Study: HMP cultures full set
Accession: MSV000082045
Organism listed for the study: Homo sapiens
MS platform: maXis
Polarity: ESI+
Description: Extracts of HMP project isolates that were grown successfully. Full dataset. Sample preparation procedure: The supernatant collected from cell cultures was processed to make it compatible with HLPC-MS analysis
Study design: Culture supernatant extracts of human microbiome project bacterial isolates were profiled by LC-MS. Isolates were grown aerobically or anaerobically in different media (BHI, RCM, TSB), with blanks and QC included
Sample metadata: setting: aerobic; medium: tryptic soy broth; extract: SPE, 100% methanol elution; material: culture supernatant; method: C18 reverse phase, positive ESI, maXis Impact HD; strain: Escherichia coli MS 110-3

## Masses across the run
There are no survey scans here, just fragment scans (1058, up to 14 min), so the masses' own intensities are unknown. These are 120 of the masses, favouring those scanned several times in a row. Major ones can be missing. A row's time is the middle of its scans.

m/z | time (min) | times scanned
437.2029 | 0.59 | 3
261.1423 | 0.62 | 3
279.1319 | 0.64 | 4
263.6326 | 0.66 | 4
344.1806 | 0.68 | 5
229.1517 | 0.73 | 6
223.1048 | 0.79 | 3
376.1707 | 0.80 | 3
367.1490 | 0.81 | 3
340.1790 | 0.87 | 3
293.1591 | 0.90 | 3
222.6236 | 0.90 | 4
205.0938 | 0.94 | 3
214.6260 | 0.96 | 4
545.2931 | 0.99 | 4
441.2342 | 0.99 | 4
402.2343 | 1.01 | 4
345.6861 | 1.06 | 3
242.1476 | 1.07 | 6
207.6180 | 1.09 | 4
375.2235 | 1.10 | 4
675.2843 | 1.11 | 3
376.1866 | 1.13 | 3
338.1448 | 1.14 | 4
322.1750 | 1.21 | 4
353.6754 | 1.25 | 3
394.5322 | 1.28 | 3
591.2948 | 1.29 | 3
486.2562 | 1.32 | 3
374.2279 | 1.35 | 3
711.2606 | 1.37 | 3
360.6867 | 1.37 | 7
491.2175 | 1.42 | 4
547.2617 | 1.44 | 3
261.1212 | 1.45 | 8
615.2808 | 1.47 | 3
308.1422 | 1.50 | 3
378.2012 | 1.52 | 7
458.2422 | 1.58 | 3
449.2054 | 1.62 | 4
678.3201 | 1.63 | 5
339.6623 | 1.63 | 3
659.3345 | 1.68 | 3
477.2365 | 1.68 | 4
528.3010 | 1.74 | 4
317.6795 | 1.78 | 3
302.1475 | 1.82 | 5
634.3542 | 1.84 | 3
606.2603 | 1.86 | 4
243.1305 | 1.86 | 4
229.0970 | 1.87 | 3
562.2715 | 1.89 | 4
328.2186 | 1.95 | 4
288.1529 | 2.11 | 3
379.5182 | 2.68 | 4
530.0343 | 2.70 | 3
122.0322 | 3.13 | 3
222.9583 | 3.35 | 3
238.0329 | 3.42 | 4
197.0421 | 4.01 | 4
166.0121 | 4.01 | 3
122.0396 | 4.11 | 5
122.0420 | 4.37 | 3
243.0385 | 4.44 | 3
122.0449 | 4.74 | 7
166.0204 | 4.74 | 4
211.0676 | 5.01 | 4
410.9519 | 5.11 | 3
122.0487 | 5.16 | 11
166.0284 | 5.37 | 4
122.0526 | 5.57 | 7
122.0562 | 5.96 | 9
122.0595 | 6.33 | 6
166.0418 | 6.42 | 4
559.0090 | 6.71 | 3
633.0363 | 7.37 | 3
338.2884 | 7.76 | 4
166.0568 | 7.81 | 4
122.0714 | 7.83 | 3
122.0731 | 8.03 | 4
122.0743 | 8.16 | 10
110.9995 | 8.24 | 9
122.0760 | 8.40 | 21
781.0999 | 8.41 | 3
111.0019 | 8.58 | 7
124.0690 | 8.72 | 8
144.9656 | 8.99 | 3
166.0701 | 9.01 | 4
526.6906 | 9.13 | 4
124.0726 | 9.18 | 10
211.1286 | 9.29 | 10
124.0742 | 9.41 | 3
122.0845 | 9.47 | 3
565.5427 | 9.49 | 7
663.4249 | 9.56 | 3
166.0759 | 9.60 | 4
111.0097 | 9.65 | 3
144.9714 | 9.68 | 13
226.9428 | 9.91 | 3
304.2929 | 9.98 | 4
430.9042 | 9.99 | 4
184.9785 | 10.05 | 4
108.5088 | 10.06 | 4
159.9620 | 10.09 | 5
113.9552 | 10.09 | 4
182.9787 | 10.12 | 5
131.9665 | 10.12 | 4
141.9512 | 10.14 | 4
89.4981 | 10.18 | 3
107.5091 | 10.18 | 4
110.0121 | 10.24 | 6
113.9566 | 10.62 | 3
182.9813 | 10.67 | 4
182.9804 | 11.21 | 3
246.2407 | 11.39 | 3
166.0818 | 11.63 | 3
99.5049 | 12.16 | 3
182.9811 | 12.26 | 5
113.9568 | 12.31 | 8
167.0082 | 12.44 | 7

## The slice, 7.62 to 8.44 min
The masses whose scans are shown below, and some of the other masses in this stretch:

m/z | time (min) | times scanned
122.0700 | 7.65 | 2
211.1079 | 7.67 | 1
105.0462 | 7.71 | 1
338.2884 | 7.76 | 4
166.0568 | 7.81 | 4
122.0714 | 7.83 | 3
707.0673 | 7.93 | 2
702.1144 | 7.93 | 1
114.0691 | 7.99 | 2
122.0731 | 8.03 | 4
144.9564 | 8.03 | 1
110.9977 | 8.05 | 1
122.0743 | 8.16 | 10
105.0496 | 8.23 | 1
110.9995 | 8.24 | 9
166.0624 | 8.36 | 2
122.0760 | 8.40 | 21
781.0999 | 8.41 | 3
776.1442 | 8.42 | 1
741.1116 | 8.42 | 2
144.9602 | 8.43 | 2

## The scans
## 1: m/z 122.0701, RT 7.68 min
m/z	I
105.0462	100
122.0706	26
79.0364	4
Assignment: Best ion formula, uncertain: C6H8N3+. A better scan would help confirm this.

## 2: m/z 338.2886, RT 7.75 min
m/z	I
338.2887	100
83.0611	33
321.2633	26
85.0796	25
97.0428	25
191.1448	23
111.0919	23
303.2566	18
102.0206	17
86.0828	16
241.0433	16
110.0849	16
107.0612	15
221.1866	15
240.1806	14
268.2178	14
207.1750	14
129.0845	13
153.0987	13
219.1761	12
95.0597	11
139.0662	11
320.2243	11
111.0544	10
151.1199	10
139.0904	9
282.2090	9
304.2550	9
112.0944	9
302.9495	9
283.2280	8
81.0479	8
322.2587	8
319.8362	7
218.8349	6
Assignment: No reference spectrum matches. No confident formula. By mass alone: 111.0919 C6H11N2+, 95.0597 C5H7N2+, 83.0611 C4H7N2+.

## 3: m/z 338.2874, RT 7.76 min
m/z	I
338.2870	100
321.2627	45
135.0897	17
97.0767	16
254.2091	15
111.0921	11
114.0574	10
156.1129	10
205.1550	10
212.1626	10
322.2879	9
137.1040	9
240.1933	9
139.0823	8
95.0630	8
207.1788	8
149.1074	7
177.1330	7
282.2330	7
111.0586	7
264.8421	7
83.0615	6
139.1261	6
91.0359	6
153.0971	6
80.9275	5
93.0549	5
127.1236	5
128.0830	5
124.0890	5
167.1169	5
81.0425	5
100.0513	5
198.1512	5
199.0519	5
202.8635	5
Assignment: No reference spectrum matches. No confident formula. By mass alone: 127.1236 C7H15N2+, 111.0921 C6H11N2+, 97.0767 C5H9N2+, 93.0549 C3H9O3+.

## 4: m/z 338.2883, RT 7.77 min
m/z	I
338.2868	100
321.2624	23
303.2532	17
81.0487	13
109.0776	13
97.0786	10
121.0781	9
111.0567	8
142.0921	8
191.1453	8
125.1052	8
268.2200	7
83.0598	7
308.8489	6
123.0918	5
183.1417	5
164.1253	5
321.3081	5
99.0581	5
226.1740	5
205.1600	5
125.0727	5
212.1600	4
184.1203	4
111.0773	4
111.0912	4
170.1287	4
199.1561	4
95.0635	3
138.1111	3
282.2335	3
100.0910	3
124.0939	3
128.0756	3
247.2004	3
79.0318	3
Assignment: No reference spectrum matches. No confident formula. Mass differences fit NH3 to 321.2624. By mass alone: 123.0918 C7H11N2+, 111.0912 C6H11N2+, 83.0598 C4H7N2+.

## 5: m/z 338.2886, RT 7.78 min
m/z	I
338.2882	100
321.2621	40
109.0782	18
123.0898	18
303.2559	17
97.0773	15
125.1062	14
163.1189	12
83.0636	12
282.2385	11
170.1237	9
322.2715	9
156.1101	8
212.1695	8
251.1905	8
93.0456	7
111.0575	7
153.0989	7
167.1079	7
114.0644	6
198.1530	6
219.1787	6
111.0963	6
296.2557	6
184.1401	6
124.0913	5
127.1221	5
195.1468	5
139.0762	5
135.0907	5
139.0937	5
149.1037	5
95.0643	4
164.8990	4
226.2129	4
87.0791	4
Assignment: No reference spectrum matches. No confident formula. Mass differences fit NH3 to 321.2621. By mass alone: 127.1221 C7H15N2+.

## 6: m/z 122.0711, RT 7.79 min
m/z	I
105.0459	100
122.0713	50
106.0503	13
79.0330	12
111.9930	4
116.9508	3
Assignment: Composition C6H8N3+; not identified further. A better scan would help confirm this.

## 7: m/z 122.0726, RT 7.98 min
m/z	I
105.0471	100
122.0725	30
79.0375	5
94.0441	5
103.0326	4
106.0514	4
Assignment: Best ion formula, uncertain: C3H12N3S+. (p = 0.65).
Assigned peaks: 105.0471 C3H9N2S+ loss of NH3

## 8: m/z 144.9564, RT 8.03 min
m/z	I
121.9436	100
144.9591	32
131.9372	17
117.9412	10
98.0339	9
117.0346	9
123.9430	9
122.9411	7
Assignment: Reads as inorganic or metal-containing ion. (p = 0.80)

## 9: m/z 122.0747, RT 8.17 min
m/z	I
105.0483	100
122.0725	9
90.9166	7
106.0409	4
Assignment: Likely formula C3H11N3S ([M+H]+, ion C3H12N3S+). (p = 0.92).
Possible structures for C3H11N3S [M+H]+ (probability): CS(N)(N)N1CC1, p=15%; CS(C)(N)C(=N)N, p=5%; other, p=80%
Assigned peaks: 105.0483 C3H9N2S+ loss of NH3

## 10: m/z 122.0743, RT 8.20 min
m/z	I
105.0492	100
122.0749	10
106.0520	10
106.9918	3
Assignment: Best ion formula, uncertain: C3H12N3S+. A better scan would help confirm this.

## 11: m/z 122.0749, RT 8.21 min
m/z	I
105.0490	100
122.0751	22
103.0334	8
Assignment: Likely formula C3H11N3S ([M+H]+, ion C3H12N3S+). A better scan would help confirm this. (p = 0.84).
Possible structures for C3H11N3S [M+H]+ (probability): CS(N)(N)N1CC1, p=12%; CS(C)(N)C(=N)N, p=4%; other, p=84%
Assigned peaks: 105.0490 C3H9N2S+ loss of NH3; 122.0751 C3H12N3S+ (precursor)

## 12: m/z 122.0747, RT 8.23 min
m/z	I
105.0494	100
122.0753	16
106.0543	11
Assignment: Composition C3H12N3S+; not identified further. A better scan would help confirm this.

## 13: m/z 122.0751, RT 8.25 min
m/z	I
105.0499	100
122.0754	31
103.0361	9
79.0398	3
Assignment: Best ion formula, uncertain: C3H12N3S+. A better scan would help confirm this.

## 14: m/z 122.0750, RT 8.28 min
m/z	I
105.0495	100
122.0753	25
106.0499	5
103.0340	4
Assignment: Best ion formula, uncertain: C3H12N3S+. A better scan would help confirm this.

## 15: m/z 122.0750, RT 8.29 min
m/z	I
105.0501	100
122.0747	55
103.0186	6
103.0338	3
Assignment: Best ion formula, uncertain: C3H12N3S+. A better scan would help confirm this.

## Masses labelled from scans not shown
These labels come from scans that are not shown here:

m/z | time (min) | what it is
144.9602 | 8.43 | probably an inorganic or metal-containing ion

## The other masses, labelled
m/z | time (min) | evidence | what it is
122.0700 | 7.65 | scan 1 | tentatively C6H8N3+
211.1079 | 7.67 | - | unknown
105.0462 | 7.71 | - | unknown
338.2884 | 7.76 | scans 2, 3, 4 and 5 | unknown
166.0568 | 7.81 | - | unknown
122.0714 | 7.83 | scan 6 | probably C6H8N3+
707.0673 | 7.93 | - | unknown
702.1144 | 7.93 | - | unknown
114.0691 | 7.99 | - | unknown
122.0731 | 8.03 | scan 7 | tentatively C3H12N3S+
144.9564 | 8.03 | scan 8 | probably an inorganic or metal-containing ion
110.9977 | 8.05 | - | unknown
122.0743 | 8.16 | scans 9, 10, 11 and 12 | probably C3H11N3S [M+H]+
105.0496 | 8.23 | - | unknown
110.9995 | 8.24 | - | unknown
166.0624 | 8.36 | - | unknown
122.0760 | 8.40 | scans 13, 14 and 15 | tentatively C3H12N3S+
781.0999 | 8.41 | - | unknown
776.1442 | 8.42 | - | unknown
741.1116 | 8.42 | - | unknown